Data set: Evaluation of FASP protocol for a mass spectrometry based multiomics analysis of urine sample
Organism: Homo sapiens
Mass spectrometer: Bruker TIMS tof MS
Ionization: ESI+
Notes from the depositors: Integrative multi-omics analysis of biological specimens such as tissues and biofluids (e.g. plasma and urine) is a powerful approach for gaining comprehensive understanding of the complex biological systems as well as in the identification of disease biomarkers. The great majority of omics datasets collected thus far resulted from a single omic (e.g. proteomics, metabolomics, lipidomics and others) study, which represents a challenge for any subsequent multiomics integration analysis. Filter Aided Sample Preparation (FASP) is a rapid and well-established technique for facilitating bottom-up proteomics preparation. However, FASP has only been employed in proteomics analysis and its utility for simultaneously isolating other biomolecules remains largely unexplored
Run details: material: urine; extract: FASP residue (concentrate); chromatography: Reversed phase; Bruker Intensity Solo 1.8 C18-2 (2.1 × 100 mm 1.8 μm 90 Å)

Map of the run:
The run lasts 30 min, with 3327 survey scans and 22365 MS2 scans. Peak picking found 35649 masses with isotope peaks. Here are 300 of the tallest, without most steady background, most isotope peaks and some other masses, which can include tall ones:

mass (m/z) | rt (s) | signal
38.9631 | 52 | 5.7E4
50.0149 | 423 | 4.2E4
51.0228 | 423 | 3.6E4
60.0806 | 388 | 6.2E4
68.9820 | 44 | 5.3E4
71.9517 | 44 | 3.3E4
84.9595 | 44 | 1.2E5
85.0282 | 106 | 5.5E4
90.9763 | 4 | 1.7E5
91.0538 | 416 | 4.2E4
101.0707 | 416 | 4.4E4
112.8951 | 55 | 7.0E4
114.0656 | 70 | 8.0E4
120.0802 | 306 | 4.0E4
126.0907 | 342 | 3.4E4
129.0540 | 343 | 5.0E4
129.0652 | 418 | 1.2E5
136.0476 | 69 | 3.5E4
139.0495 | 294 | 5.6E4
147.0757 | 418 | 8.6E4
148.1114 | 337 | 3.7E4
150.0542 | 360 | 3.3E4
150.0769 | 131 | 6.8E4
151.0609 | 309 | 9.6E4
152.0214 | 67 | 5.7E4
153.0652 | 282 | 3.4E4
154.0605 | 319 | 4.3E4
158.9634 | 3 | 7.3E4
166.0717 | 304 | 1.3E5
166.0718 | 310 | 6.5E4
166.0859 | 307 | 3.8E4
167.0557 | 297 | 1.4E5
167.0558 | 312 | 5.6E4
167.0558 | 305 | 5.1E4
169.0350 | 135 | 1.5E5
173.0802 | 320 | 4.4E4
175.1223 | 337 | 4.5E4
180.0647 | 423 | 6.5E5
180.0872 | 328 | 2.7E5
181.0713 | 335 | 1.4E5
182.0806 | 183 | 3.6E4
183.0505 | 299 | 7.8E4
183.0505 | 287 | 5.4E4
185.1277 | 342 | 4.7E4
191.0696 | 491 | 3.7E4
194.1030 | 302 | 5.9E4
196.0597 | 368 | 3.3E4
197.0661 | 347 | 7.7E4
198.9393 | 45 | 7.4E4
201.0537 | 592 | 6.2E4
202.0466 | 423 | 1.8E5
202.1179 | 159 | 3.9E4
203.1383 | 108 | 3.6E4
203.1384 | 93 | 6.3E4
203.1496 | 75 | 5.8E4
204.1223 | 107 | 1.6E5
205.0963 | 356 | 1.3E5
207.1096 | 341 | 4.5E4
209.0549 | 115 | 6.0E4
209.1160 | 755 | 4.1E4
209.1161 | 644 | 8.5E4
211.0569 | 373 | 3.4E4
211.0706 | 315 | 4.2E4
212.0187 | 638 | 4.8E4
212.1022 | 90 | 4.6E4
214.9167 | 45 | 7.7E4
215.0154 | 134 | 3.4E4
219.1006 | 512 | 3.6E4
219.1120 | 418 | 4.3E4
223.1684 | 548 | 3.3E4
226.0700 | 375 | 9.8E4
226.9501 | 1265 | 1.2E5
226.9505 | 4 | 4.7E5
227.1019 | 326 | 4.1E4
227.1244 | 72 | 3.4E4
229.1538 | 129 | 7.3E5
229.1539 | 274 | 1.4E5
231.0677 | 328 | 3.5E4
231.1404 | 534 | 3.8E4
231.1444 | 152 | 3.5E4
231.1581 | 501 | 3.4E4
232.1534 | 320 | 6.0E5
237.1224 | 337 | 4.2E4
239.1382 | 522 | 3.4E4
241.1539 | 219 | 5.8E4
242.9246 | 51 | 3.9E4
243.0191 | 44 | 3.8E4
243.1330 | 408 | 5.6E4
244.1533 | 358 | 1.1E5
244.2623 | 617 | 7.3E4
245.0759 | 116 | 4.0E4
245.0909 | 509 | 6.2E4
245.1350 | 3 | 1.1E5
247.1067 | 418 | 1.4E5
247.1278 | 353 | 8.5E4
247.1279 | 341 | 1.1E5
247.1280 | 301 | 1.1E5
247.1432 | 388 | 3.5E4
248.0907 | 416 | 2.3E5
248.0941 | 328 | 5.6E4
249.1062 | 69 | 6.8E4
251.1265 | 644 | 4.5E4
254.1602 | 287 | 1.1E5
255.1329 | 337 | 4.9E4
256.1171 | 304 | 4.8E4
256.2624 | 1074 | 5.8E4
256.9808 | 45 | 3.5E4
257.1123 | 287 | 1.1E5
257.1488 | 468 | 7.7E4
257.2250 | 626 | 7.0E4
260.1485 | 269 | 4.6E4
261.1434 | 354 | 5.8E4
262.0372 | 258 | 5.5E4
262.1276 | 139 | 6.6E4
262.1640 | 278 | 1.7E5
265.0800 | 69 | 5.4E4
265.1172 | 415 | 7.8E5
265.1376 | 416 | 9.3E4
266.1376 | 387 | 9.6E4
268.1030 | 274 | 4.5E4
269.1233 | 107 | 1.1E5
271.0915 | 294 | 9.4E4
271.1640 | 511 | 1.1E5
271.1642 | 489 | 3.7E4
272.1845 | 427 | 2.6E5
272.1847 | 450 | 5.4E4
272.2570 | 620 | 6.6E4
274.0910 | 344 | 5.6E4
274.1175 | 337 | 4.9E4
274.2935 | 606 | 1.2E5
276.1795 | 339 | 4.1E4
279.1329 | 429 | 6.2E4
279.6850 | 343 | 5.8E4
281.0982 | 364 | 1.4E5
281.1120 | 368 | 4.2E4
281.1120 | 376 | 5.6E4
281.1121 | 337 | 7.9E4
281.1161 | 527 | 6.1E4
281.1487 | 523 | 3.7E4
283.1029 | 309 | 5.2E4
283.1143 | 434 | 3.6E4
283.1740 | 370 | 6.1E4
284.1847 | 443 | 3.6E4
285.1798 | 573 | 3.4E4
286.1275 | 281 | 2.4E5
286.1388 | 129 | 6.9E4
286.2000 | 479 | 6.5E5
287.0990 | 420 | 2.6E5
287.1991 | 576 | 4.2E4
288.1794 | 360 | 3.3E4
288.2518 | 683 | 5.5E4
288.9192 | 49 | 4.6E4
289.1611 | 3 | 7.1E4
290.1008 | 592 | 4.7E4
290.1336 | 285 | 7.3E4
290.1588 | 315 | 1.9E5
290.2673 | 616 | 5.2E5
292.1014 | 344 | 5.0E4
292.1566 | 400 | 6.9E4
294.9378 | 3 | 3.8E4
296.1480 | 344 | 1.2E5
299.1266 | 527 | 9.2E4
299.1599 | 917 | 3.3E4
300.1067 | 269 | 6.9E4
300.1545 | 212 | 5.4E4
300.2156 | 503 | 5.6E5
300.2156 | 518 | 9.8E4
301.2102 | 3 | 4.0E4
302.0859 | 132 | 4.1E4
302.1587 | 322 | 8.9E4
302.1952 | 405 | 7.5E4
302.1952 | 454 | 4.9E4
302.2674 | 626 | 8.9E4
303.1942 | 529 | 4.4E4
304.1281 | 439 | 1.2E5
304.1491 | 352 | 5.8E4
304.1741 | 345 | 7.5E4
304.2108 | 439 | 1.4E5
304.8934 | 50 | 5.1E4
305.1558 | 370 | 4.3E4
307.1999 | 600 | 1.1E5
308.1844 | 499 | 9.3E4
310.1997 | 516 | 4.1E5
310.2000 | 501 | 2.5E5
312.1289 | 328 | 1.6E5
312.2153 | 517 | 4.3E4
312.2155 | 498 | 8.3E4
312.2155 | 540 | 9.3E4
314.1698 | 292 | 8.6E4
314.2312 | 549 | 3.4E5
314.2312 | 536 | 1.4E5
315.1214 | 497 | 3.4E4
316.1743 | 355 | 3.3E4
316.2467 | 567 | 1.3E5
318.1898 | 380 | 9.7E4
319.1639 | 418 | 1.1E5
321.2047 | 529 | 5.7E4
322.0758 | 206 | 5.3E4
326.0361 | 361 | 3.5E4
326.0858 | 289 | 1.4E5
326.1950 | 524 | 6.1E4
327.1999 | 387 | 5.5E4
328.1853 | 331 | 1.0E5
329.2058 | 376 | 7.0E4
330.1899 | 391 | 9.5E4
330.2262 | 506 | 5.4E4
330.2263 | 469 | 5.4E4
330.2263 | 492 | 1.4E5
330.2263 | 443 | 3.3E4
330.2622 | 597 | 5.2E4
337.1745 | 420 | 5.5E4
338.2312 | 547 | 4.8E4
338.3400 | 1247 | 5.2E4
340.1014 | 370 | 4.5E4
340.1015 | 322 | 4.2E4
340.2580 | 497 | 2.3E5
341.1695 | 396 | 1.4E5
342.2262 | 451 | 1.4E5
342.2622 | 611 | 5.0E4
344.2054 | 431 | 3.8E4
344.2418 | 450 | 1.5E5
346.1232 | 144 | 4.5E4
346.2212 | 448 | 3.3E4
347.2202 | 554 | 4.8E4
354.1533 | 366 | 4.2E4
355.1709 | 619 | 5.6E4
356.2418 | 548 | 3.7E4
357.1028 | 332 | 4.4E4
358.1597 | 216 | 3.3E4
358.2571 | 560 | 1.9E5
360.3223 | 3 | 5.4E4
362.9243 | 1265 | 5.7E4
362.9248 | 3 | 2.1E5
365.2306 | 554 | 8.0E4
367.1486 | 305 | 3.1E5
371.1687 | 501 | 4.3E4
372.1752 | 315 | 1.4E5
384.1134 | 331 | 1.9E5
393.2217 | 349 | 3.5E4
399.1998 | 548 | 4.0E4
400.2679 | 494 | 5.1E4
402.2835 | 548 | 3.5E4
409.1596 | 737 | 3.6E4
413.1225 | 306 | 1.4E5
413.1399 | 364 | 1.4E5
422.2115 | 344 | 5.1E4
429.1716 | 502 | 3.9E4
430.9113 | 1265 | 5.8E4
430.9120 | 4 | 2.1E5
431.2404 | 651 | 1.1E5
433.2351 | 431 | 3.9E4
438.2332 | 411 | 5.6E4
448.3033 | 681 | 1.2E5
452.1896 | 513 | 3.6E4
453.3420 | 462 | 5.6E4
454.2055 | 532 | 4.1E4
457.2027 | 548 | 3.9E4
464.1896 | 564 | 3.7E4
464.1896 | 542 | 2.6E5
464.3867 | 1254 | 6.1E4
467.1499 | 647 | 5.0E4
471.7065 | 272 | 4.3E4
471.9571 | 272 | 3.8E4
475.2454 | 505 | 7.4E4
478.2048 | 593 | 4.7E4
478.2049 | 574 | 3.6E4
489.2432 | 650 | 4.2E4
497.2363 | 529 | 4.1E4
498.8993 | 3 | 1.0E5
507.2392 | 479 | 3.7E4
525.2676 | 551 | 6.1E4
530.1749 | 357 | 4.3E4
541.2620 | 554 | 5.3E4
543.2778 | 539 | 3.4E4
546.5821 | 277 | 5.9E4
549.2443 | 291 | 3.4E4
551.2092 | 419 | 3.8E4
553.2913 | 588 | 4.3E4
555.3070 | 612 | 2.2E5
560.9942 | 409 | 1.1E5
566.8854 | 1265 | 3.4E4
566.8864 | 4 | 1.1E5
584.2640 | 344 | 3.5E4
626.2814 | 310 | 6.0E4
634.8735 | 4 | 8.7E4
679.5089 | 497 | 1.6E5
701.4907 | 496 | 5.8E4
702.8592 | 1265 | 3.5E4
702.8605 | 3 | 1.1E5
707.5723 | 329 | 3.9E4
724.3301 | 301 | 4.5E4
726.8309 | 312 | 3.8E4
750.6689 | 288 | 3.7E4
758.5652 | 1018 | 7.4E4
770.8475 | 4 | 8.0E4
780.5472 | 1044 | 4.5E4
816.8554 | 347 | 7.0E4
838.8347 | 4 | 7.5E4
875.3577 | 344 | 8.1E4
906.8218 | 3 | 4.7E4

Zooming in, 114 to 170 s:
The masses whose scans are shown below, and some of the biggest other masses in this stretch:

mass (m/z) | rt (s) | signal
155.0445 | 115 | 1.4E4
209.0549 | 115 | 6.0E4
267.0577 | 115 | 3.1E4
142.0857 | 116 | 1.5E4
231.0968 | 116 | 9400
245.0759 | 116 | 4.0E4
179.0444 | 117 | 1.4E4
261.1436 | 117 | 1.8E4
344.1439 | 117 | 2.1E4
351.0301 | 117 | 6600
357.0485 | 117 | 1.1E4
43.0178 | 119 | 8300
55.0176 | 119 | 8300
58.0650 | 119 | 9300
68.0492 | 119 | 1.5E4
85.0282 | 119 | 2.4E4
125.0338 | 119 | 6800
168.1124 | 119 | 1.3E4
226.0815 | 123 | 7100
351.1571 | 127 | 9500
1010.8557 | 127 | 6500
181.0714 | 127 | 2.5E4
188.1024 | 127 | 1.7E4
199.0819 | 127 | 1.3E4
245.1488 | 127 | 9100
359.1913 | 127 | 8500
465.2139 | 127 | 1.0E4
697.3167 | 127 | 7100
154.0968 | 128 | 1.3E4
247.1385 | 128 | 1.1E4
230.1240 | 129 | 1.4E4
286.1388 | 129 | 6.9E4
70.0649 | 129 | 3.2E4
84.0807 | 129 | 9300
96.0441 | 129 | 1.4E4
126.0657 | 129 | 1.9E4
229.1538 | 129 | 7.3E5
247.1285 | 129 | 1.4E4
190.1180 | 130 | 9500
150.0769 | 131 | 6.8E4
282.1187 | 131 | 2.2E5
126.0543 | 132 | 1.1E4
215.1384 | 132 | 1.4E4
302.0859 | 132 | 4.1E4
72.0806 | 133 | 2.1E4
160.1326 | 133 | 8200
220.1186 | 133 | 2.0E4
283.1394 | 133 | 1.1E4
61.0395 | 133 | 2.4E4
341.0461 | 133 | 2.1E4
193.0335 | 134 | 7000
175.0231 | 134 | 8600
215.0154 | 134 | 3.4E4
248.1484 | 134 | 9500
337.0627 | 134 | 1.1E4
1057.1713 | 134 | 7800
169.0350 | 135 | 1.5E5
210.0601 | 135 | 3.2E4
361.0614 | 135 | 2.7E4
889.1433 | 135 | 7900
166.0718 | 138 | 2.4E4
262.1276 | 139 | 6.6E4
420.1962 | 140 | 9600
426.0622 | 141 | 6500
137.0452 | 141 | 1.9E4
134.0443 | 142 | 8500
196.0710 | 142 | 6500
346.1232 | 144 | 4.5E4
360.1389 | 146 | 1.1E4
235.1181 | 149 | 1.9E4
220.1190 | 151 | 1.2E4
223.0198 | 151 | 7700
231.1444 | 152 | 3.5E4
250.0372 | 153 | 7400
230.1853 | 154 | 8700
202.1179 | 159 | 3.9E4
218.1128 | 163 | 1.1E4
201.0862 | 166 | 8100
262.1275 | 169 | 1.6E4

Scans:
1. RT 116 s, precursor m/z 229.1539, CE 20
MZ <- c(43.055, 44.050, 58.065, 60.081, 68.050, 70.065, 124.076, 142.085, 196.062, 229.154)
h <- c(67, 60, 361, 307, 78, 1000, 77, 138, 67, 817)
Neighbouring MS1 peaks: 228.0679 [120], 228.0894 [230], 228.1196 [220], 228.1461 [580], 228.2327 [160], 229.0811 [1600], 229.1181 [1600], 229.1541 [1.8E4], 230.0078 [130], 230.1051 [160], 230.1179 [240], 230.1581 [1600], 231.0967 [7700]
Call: The ion is C11H21N2O3+. Confidence 0.99. Class: Carboxylic acids and derivatives.
Assigned peaks:
- m/z 43.055 C3H7+
- m/z 44.050 C2H6N+
- m/z 58.065 C3H8N+
- m/z 60.081 C3H10N+
- m/z 68.050 C4H6N+
- m/z 70.065 C4H8N+
- m/z 124.076 C7H10NO+
- m/z 142.085 C7H12NO2+
- m/z 229.154 C11H21N2O3+ precursor

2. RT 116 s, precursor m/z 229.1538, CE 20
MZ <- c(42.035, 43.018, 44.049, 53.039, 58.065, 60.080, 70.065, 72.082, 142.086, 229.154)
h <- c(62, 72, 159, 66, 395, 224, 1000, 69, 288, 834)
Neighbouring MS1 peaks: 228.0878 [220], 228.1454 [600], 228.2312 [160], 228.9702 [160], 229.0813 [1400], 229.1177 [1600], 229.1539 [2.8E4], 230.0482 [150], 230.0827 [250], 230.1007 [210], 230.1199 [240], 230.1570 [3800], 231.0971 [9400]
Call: Best ion formula, uncertain: C11H21N2O3+. Confidence 0.57.
Assigned peaks:
- m/z 43.018 C2H3O+
- m/z 44.049 C2H6N+
- m/z 53.039 C4H5+
- m/z 58.065 C3H8N+
- m/z 60.080 C3H10N+
- m/z 70.065 C4H8N+
- m/z 142.086 C7H12NO2+
- m/z 229.154 C11H21N2O3+ precursor

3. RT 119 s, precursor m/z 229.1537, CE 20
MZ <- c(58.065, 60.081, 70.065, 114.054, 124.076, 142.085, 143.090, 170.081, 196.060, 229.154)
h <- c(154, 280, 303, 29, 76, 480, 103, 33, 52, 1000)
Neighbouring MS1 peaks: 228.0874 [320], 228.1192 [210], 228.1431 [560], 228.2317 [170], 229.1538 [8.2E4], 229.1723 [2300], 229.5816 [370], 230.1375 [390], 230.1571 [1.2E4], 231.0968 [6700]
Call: [M]+ of C11H21N2O3; best candidate, uncertain: Tmap, CC(C(=O)N1CCCC1C(=O)[O-])[N+](C)(C)C. Confidence 0.69. Class: Carboxylic acids and derivatives.
Candidates for C11H20N2O3 [M]+, with the chance of each:
- Tmap, CC(C(=O)N1CCCC1C(=O)[O-])[N+](C)(C)C (69%)
- none of these (31%)
Assigned peaks:
- m/z 58.065 C3H8N+
- m/z 60.081 C3H10N+
- m/z 70.065 C4H8N+
- m/z 114.054 C5H8NO2+
- m/z 124.076 C7H10NO+
- m/z 142.085 C7H12NO2+
- m/z 170.081 C8H12NO3+
- m/z 229.154 C11H21N2O3+ precursor

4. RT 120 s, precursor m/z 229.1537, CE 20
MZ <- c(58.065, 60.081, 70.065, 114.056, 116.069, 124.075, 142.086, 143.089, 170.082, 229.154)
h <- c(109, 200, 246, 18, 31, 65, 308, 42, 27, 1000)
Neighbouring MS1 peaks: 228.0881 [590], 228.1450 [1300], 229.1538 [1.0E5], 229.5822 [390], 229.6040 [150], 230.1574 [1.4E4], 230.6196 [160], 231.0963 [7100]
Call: The ion is C11H21N2O3+. Confidence 0.99. Class: Carboxylic acids and derivatives.
Assigned peaks:
- m/z 58.065 C3H8N+
- m/z 60.081 C3H10N+
- m/z 70.065 C4H8N+
- m/z 124.075 C7H10NO+
- m/z 142.086 C7H12NO2+
- m/z 229.154 C11H21N2O3+ precursor

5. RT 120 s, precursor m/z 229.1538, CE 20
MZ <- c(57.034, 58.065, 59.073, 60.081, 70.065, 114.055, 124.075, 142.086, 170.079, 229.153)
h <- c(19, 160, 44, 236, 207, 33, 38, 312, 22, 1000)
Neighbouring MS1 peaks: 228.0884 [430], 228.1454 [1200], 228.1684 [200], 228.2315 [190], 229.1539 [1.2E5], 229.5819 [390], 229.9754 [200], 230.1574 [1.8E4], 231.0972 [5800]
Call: [M]+ of C11H21N2O3; best candidate, uncertain: Tmap, CC(C(=O)N1CCCC1C(=O)[O-])[N+](C)(C)C. Confidence 0.69.
Candidates for C11H20N2O3 [M]+, with the chance of each:
- Tmap, CC(C(=O)N1CCCC1C(=O)[O-])[N+](C)(C)C (69%)
- none of these (31%)
Assigned peaks:
- m/z 57.034 C3H5O+
- m/z 58.065 C3H8N+
- m/z 60.081 C3H10N+
- m/z 70.065 C4H8N+
- m/z 114.055 C5H8NO2+
- m/z 124.075 C7H10NO+
- m/z 142.086 C7H12NO2+
- m/z 229.153 C11H21N2O3+ precursor

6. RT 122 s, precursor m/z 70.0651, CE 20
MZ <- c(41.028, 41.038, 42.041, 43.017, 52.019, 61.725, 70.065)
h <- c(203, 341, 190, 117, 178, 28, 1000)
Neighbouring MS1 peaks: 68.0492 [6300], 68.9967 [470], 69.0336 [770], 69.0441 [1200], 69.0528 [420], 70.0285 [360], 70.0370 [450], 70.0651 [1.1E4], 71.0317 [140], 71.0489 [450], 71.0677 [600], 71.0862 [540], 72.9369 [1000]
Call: The ion is C4H8N+. May be an in-source fragment.

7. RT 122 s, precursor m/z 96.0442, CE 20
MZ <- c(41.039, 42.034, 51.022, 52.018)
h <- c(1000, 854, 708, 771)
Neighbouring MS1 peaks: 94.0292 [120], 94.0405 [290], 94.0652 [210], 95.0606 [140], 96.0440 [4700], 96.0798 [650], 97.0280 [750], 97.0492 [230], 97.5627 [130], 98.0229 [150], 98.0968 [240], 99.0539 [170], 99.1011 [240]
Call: The ion is C5H6NO+. Confidence 0.93.
Candidates for C5H5NO [M+H]+, with the chance of each:
- 2-Pyridone, O=c1cccc[nH]1 (20%)
- none of these (80%)
Assigned peaks:
- m/z 41.039 C3H5+
- m/z 42.034 C2H4N+
- m/z 51.022 C4H3+
- m/z 52.018 C3H2N+

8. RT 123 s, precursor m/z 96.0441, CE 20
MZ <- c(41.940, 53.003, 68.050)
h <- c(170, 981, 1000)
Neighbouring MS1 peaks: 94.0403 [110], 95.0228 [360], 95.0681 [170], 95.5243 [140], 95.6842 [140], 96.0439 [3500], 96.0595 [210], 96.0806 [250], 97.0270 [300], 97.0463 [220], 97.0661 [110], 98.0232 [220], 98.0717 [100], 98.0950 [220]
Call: The ion is C5H6NO+. This scan alone may not settle the call.

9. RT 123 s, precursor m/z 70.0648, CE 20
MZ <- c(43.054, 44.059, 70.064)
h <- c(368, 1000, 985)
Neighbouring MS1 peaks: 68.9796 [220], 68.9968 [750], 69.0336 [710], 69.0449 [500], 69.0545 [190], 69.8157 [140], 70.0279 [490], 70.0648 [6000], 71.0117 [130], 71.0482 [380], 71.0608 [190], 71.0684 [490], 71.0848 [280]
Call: The ion is C4H8N+. This scan alone may not settle the call.

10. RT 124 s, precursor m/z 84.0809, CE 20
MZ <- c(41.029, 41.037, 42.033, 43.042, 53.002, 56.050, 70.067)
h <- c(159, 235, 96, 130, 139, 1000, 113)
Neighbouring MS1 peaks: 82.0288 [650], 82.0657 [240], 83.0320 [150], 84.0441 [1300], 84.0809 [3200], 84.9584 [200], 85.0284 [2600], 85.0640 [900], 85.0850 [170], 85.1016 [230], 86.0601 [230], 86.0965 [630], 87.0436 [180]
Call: Precursor loses C2H4 to 56.050. Low-mass fragments fit 56.050 C3H6N+.

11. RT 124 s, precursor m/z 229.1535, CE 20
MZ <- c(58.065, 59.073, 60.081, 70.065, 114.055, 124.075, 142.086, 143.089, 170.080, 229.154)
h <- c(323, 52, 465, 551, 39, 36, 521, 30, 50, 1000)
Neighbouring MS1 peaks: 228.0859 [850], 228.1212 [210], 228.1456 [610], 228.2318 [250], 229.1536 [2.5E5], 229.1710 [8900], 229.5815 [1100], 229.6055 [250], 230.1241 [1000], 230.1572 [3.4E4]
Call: [M]+ of C11H21N2O3; best candidate, uncertain: Tmap, CC(C(=O)N1CCCC1C(=O)[O-])[N+](C)(C)C. Confidence 0.69. Class: Carboxylic acids and derivatives.
Candidates for C11H20N2O3 [M]+, with the chance of each:
- Tmap, CC(C(=O)N1CCCC1C(=O)[O-])[N+](C)(C)C (69%)
- none of these (31%)
Assigned peaks:
- m/z 58.065 C3H8N+
- m/z 60.081 C3H10N+
- m/z 70.065 C4H8N+
- m/z 114.055 C5H8NO2+
- m/z 124.075 C7H10NO+
- m/z 142.086 C7H12NO2+
- m/z 170.080 C8H12NO3+
- m/z 229.154 C11H21N2O3+ precursor

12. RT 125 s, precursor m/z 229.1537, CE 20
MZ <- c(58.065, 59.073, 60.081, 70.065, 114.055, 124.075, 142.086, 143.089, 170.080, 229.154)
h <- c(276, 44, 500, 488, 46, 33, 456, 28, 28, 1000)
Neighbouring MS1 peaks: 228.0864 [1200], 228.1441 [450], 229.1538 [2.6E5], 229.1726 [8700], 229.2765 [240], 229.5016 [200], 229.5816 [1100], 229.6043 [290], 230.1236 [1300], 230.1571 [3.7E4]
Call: [M]+ of C11H21N2O3; best candidate, uncertain: Tmap, CC(C(=O)N1CCCC1C(=O)[O-])[N+](C)(C)C. Confidence 0.69.
Candidates for C11H20N2O3 [M]+, with the chance of each:
- Tmap, CC(C(=O)N1CCCC1C(=O)[O-])[N+](C)(C)C (69%)
- none of these (31%)
Assigned peaks:
- m/z 58.065 C3H8N+
- m/z 60.081 C3H10N+
- m/z 70.065 C4H8N+
- m/z 114.055 C5H8NO2+
- m/z 124.075 C7H10NO+
- m/z 142.086 C7H12NO2+
- m/z 170.080 C8H12NO3+
- m/z 229.154 C11H21N2O3+ precursor

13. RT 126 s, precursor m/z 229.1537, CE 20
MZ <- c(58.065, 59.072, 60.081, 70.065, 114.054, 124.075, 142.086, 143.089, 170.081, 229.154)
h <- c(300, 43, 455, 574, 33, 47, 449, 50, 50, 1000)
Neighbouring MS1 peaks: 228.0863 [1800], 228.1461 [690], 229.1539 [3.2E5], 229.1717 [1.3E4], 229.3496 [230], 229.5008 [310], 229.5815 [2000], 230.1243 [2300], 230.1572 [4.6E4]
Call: [M]+ of C11H21N2O3; best candidate, uncertain: Tmap, CC(C(=O)N1CCCC1C(=O)[O-])[N+](C)(C)C. Confidence 0.69. Class: Carboxylic acids and derivatives.
Candidates for C11H20N2O3 [M]+, with the chance of each:
- Tmap, CC(C(=O)N1CCCC1C(=O)[O-])[N+](C)(C)C (69%)
- none of these (31%)
Assigned peaks:
- m/z 58.065 C3H8N+
- m/z 60.081 C3H10N+
- m/z 70.065 C4H8N+
- m/z 114.054 C5H8NO2+
- m/z 124.075 C7H10NO+
- m/z 142.086 C7H12NO2+
- m/z 170.081 C8H12NO3+
- m/z 229.154 C11H21N2O3+ precursor

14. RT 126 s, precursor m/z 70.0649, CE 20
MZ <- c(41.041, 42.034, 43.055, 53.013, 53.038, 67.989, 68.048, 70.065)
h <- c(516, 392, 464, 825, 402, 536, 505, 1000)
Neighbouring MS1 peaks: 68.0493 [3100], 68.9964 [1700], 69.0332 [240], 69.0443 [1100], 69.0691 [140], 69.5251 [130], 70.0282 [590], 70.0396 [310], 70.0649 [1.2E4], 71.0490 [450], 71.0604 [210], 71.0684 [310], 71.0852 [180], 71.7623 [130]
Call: Best ion formula, uncertain: C4H8N+. May be an in-source fragment.

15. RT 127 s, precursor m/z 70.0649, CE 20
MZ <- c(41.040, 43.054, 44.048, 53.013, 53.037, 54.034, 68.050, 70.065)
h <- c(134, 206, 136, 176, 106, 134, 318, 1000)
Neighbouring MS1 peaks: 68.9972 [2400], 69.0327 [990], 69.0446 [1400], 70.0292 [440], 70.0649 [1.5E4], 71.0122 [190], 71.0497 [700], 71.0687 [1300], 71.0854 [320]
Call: The ion is C4H8N+. This scan alone may not settle the call.

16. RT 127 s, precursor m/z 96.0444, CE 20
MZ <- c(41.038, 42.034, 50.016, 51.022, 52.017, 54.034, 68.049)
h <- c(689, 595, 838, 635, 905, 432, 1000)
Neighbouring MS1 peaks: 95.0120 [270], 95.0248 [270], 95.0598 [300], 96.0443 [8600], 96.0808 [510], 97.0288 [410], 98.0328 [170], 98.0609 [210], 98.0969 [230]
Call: Best ion formula, uncertain: C5H6NO+. Confidence 0.58.
Candidates for C5H5NO [M+H]+, with the chance of each:
- 3-hydroxypyridine, Oc1cccnc1 (29%)
- none of these (71%)
Assigned peaks:
- m/z 41.038 C3H5+
- m/z 42.034 C2H4N+
- m/z 50.016 C4H2+•
- m/z 51.022 C4H3+
- m/z 52.017 C3H2N+
- m/z 54.034 C3H4N+
- m/z 68.049 C4H6N+

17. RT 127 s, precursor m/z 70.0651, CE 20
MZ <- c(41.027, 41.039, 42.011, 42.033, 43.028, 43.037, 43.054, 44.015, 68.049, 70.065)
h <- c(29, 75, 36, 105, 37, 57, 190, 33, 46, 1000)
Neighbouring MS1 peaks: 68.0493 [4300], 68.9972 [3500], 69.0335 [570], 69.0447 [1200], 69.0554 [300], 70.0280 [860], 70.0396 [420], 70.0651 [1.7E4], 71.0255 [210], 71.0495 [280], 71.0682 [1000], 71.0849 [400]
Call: Likely formula C4H7N ([M+H]+, ion C4H8N+). This scan alone may not settle the call. Confidence 0.86.
Candidates for C4H7N [M+H]+, with the chance of each:
- 1-Pyrroline, C1=NCCC1 (14%)
- Butyronitrile, CCCC#N (8%)
- none of these (78%)
Assigned peaks:
- m/z 41.039 C3H5+
- m/z 42.033 C2H4N+
- m/z 43.054 C3H7+
- m/z 70.065 C4H8N+ precursor

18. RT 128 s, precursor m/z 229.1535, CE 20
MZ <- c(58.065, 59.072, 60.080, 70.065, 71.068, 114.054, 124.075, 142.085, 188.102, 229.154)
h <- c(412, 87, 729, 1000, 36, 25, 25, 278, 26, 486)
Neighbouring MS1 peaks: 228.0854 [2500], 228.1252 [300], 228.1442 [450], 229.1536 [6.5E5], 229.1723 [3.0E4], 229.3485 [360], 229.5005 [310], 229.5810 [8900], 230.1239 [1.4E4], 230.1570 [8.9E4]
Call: The ion is C11H21N2O3+. Confidence 0.99. Class: Carboxylic acids and derivatives.
Assigned peaks:
- m/z 58.065 C3H8N+
- m/z 60.080 C3H10N+
- m/z 70.065 C4H8N+
- m/z 142.085 C7H12NO2+
- m/z 229.154 C11H21N2O3+ precursor

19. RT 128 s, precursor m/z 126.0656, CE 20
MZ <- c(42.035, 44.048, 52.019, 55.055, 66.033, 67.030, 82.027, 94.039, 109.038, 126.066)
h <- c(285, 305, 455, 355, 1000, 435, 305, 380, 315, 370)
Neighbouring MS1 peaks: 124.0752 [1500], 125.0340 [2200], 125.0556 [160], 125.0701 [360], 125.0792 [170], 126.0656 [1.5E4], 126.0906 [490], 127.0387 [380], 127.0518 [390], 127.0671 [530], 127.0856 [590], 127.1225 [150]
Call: The ion is C5H8N3O+.

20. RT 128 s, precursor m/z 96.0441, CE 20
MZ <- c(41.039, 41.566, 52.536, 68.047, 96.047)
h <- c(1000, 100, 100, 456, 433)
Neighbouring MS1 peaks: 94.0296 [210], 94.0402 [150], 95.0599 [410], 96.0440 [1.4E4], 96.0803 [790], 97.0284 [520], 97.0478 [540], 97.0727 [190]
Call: The ion is C5H6NO+. This scan alone may not settle the call. Confidence 0.98.
Assigned peaks:
- m/z 41.039 C3H5+

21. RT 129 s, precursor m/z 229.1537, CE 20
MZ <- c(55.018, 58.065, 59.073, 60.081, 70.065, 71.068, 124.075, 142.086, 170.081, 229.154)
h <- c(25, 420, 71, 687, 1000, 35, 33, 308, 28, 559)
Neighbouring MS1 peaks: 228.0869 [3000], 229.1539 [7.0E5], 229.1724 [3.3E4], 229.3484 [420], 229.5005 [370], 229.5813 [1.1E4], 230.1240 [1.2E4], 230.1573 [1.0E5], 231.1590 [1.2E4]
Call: The ion is C11H21N2O3+. Confidence 0.99. Class: Carboxylic acids and derivatives.
Assigned peaks:
- m/z 58.065 C3H8N+
- m/z 60.081 C3H10N+
- m/z 70.065 C4H8N+
- m/z 142.086 C7H12NO2+
- m/z 229.154 C11H21N2O3+ precursor

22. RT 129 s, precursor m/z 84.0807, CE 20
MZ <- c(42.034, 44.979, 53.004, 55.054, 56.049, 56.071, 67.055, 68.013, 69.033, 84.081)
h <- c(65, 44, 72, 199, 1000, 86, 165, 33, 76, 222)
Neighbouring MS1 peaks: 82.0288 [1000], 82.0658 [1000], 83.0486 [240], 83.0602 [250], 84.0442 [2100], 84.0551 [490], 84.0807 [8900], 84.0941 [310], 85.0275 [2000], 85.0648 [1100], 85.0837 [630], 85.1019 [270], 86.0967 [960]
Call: The ion is C5H10N+. This scan alone may not settle the call. Confidence 0.98.
Assigned peaks:
- m/z 42.034 C2H4N+
- m/z 55.054 C4H7+
- m/z 56.049 C3H6N+
- m/z 67.055 C5H7+
- m/z 84.081 C5H10N+ precursor

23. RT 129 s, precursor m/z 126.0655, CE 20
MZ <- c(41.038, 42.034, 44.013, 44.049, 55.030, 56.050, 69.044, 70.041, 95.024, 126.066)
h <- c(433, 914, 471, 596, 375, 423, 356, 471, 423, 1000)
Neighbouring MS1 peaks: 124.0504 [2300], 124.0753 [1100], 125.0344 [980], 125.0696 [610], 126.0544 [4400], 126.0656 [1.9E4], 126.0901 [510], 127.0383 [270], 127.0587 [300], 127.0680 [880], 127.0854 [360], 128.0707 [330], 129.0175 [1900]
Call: The ion is C5H8N3O+. Confidence 0.95.
Assigned peaks:
- m/z 41.038 C3H5+
- m/z 42.034 C2H4N+
- m/z 44.013 CH2NO+
- m/z 44.049 C2H6N+
- m/z 56.050 C3H6N+
- m/z 69.044 C3H5N2+
- m/z 95.024 C4H3N2O+
- m/z 126.066 C5H8N3O+ precursor

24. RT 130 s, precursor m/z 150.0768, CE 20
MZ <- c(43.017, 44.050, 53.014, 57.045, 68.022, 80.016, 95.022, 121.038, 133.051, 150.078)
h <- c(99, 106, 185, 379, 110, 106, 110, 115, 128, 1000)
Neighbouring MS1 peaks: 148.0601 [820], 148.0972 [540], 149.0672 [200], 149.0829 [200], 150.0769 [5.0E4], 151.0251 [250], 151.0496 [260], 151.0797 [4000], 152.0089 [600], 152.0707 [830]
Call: The ion is C6H8N5+. Confidence 0.98.
Candidates for C6H7N5 [M+H]+, with the chance of each:
- 6-amino-9-methyl-9H-purin-9-ium, CN1C=Nc2c(N)ncnc21 (13%)
- 7-Methyladenine, Cn1cnc2ncnc(N)c21 (8%)
- none of these (79%)
Assigned peaks:
- m/z 44.050 C2H6N+
- m/z 53.014 C2HN2+
- m/z 57.045 C2H5N2+
- m/z 133.051 C6H5N4+
- m/z 150.078 C6H8N5+ precursor

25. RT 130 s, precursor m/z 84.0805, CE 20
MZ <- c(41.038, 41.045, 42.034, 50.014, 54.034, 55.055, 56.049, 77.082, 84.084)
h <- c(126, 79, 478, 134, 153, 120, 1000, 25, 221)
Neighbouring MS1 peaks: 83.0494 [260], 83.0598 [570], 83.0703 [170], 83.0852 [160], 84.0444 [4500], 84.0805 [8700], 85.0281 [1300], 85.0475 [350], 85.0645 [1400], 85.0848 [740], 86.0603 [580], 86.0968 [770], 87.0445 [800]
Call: The ion is C5H10N+. Confidence 1.00.
Assigned peaks:
- m/z 41.038 C3H5+
- m/z 42.034 C2H4N+
- m/z 54.034 C3H4N+
- m/z 56.049 C3H6N+

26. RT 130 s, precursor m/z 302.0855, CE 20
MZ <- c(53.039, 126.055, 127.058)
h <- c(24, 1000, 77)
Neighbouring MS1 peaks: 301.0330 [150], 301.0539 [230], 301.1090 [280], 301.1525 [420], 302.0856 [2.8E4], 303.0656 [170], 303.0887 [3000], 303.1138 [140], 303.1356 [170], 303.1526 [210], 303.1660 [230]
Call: Best ion formula, uncertain: C12H16NO8+. Confidence 0.82.
Assigned peaks:
- m/z 126.055 C6H8NO2+

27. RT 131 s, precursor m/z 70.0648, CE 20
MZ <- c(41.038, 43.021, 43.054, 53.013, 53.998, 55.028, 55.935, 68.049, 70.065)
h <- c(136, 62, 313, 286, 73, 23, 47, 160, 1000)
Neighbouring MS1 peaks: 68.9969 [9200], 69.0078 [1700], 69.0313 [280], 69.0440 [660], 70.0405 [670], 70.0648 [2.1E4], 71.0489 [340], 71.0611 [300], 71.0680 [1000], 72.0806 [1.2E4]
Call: The ion is C4H8N+. This scan alone may not settle the call.

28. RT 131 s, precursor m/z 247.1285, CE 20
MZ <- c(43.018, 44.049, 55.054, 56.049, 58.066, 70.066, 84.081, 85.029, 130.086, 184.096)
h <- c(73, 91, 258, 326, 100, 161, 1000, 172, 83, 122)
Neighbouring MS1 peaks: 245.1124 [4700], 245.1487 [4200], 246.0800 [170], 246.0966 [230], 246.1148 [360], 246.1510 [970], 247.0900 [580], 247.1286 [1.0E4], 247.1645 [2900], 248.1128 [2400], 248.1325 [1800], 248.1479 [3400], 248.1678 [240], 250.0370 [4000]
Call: Low-mass fragments fit 130.086 C6H12NO2+, 84.081 C5H10N+, 56.049 C3H6N+, 55.054 C4H7+, 44.049 C2H6N+, 43.018 C2H3O+. Possible markers: 84.081 (lysine or pipecolate immonium). Ranked ion formulas (unconfirmed): C10H19N2O5+ 0.11; C11H23N2S2+ 0.09.

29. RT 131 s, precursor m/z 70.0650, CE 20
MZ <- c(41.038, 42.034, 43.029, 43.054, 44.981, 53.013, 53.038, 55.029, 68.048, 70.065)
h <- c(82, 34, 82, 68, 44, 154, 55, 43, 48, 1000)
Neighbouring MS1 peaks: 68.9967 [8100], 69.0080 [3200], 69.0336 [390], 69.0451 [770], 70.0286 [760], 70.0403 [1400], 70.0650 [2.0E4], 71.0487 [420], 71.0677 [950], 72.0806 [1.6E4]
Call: The ion is C4H8N+. May be an in-source fragment.

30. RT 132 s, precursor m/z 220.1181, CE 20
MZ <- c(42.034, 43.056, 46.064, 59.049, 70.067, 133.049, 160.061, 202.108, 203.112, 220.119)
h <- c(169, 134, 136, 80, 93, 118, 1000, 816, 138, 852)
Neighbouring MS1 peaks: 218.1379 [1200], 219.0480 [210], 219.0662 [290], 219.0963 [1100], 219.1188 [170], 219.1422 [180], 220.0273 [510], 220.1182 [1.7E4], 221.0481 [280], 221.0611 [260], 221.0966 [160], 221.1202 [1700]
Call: [M+H]+ of C10H13N5O; a weak lead is Zeatin, CC(=CCNc1nc[nH]c2ncnc1-2)CO or something close to it. Confidence 0.51. Class: Imidazopyrimidines.
Candidates for C10H13N5O [M+H]+, with the chance of each:
- Zeatin, CC(=CCNc1nc[nH]c2ncnc1-2)CO (44%)
- 1-(6-amino-7H-purin-2-yl)-3-methylbut-2-en-1-ol, CC(C)=CC(O)c1nc(N)c2[nH]cnc2n1 (10%)
- C=C(C)C(O)CNc1ncnc2nc[nH]c12 (in silico) (4%)
- CC(C)C1Nc2c3ncnc-3ncn2C1O (in silico) (3%)
- none of these (39%)
Assigned peaks:
- m/z 42.034 C2H4N+
- m/z 46.064 C2H8N+
- m/z 59.049 C3H7O+
- m/z 160.061 C7H6N5+
- m/z 202.108 C10H12N5+
- m/z 220.119 C10H14N5O+ precursor

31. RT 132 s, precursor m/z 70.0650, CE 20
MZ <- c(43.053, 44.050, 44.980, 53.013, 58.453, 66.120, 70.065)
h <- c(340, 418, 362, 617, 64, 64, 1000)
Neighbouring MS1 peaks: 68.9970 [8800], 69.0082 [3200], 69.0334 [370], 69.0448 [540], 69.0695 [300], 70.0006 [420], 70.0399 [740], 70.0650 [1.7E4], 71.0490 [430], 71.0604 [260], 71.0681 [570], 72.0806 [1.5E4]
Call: The ion is C4H8N+. This scan alone may not settle the call.

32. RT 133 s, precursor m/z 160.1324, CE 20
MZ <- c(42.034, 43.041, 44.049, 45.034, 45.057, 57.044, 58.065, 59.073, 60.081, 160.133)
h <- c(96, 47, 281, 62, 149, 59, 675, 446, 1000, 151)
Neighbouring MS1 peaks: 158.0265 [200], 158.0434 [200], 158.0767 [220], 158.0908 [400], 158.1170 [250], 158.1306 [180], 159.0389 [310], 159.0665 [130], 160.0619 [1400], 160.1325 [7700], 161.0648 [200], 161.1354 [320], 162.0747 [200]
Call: The ion is C8H18NO2+. Confidence 1.00.
Assigned peaks:
- m/z 42.034 C2H4N+
- m/z 44.049 C2H6N+
- m/z 45.034 C2H5O+
- m/z 58.065 C3H8N+
- m/z 60.081 C3H10N+
- m/z 160.133 C8H18NO2+ precursor

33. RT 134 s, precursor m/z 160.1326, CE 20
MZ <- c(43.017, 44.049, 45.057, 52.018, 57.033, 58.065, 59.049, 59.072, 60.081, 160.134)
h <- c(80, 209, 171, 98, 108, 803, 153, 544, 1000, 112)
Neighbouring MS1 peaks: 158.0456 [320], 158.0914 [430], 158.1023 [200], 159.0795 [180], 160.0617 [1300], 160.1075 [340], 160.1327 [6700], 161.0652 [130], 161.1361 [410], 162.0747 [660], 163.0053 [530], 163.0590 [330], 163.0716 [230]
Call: The ion is C8H18NO2+. Confidence 1.00.
Assigned peaks:
- m/z 43.017 C2H3O+
- m/z 44.049 C2H6N+
- m/z 52.018 C3H2N+
- m/z 57.033 C3H5O+
- m/z 58.065 C3H8N+
- m/z 59.049 C3H7O+
- m/z 60.081 C3H10N+
- m/z 160.134 C8H18NO2+ precursor

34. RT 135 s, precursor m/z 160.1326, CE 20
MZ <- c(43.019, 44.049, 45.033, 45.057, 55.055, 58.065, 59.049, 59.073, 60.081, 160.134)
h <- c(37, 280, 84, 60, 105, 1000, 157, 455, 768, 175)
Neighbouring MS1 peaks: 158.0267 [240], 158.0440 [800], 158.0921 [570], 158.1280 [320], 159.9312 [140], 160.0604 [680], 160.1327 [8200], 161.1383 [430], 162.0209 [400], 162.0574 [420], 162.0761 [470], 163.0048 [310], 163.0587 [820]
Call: The ion is C8H18NO2+. Confidence 1.00.
Assigned peaks:
- m/z 44.049 C2H6N+
- m/z 45.033 C2H5O+
- m/z 55.055 C4H7+
- m/z 58.065 C3H8N+
- m/z 59.049 C3H7O+
- m/z 60.081 C3H10N+
- m/z 160.134 C8H18NO2+ precursor

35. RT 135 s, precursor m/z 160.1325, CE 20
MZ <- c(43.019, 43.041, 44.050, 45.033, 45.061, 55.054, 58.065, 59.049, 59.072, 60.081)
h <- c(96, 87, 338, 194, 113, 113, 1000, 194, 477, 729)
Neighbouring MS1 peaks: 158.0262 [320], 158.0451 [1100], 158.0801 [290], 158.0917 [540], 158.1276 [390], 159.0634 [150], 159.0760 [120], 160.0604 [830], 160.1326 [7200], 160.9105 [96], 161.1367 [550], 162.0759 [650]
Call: The ion is C8H18NO2+. Confidence 1.00.
Assigned peaks:
- m/z 43.019 C2H3O+
- m/z 44.050 C2H6N+
- m/z 45.033 C2H5O+
- m/z 55.054 C4H7+
- m/z 58.065 C3H8N+
- m/z 59.049 C3H7O+
- m/z 60.081 C3H10N+

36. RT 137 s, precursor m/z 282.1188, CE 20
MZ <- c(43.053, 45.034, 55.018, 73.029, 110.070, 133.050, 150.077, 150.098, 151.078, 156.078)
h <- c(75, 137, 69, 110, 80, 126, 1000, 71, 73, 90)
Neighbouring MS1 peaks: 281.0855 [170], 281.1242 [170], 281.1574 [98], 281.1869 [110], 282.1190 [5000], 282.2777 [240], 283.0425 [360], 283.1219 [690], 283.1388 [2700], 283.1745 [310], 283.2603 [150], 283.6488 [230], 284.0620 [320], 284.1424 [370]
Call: The ion is C11H16N5O4+. Confidence 1.00. Class: Purine nucleosides.
Assigned peaks:
- m/z 43.053 C3H7+
- m/z 45.034 C2H5O+
- m/z 55.018 C3H3O+
- m/z 73.029 C3H5O2+
- m/z 133.050 C6H5N4+
- m/z 150.077 C6H8N5+

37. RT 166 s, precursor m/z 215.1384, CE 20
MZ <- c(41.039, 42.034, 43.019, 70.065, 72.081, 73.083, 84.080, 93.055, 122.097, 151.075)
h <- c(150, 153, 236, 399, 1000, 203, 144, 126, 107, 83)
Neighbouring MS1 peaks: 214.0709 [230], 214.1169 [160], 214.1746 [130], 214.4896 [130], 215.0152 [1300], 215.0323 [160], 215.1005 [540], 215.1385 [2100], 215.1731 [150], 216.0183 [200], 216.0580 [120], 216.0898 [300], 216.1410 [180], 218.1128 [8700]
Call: Best ion formula, uncertain: C10H19N2O3+. Confidence 0.80. The spectrum may be mixed.
Assigned peaks:
- m/z 41.039 C3H5+
- m/z 42.034 C2H4N+
- m/z 70.065 C4H8N+
- m/z 72.081 C4H10N+
- m/z 84.080 C5H10N+
- m/z 93.055 C3H9O3+
- m/z 122.097 C8H12N+
- m/z 151.075 C9H11O2+

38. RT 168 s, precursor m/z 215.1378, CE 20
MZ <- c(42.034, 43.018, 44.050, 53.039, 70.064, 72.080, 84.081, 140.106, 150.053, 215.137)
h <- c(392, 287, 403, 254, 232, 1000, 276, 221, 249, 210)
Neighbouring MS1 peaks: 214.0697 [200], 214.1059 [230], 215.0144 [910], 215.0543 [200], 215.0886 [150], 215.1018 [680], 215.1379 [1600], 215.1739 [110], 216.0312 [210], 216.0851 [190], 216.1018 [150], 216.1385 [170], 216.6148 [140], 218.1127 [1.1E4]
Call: Best ion formula, uncertain: C10H19N2O3+. This scan alone may not settle the call. Confidence 0.78. The spectrum may be mixed.
Assigned peaks:
- m/z 42.034 C2H4N+
- m/z 43.018 C2H3O+
- m/z 53.039 C4H5+
- m/z 70.064 C4H8N+
- m/z 72.080 C4H10N+
- m/z 84.081 C5H10N+
- m/z 140.106 C8H14NO+
- m/z 215.137 C10H19N2O3+ precursor

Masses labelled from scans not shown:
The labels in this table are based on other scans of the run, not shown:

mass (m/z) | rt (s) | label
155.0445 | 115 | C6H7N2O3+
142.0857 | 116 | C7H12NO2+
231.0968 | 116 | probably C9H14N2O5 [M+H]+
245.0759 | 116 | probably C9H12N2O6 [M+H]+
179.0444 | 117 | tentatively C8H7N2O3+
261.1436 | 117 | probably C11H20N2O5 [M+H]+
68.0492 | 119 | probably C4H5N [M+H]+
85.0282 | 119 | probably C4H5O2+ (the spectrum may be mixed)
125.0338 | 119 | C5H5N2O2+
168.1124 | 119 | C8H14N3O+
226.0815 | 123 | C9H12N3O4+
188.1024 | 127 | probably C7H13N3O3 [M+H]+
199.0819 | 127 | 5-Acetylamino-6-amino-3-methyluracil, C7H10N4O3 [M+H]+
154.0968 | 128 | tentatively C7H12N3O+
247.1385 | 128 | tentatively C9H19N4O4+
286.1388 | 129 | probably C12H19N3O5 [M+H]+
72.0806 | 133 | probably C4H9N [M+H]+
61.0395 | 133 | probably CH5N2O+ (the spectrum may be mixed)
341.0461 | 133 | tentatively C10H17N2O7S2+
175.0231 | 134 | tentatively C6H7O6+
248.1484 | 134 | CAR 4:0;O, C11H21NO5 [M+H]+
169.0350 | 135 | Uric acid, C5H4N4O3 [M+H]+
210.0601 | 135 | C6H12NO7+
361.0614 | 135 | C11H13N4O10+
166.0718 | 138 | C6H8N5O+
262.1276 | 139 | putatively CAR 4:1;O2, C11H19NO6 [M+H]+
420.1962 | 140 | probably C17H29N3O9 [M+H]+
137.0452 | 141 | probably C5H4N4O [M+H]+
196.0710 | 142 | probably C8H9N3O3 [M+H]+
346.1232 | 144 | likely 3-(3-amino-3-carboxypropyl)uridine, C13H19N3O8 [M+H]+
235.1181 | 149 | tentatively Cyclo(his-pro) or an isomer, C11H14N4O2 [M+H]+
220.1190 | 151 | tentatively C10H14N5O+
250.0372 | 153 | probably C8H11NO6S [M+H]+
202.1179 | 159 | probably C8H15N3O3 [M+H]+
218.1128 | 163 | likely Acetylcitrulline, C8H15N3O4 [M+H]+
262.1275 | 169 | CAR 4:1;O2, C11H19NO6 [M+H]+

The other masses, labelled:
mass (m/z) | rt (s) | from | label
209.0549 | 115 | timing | probably [M+H-2H2O]+ of the molecule that gives 245.0759 (C9H12N2O6)
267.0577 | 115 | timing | probably [M+Na]+ of the molecule that gives 245.0759 (C9H12N2O6)
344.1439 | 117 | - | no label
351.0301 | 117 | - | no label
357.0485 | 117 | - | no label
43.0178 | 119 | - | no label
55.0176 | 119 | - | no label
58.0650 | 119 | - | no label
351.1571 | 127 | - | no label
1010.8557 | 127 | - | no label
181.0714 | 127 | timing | probably [M+H-H2O]+ of the molecule that gives 199.0819 (5-Acetylamino-6-amino-3-methyluracil)
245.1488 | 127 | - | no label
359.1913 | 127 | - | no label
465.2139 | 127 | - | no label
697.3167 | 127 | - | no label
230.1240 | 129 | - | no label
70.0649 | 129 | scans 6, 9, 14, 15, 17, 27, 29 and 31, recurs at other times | probably C4H7N [M+H]+ (perhaps background, or a peak's tail)
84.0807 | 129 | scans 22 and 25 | probably C5H10N+
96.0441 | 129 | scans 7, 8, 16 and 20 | C5H6NO+
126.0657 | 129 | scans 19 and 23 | probably C5H8N3O+
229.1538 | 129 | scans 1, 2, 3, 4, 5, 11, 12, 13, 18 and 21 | tentatively Tmap, C11H21N2O3 [M]+
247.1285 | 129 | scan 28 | no label
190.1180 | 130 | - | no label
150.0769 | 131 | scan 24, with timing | C6H8N5+, probably an in-source fragment of the molecule that gives 282.1187 (C11H16N5O4+)
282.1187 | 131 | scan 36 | C11H16N5O4+
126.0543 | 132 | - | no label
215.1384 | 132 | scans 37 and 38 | tentatively C10H19N2O3+ (the spectrum may be mixed)
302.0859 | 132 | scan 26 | tentatively C12H16NO8+
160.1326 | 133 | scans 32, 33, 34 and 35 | C8H18NO2+
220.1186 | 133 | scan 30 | tentatively Zeatin or an isomer, C10H13N5O [M+H]+
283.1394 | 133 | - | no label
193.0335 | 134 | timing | probably [M+H]+ of the molecule that gives 210.0601 (C6H8O7)
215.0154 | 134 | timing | probably [M+Na]+ of the molecule that gives 210.0601 (C6H8O7)
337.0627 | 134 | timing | probably [2M+H]+ of the molecule that gives 169.0350 (Uric acid)
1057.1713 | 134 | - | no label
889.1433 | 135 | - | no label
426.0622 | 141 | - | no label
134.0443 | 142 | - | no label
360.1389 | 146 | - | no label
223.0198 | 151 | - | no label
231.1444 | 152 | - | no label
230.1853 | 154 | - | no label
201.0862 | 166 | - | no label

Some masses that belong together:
- At 116 s, 3 masses probably come from one molecule, C9H12N2O6: 245.0759 [M+H]+, 267.0577 [M+Na]+ and 209.0549 [M+H-2H2O]+.
- At 127 s, 2 masses probably come from one molecule, 5-Acetylamino-6-amino-3-methyluracil (C7H10N4O3): 199.0819 [M+H]+ and 181.0714 [M+H-H2O]+.
- At 135 s, 2 masses probably come from one molecule, Uric acid (C5H4N4O3): 169.0350 [M+H]+ and 337.0627 [2M+H]+.
- At 135 s, 3 masses probably come from one molecule, C6H8O7: 210.0601 [M+NH4]+, 193.0335 [M+H]+ and 215.0154 [M+Na]+.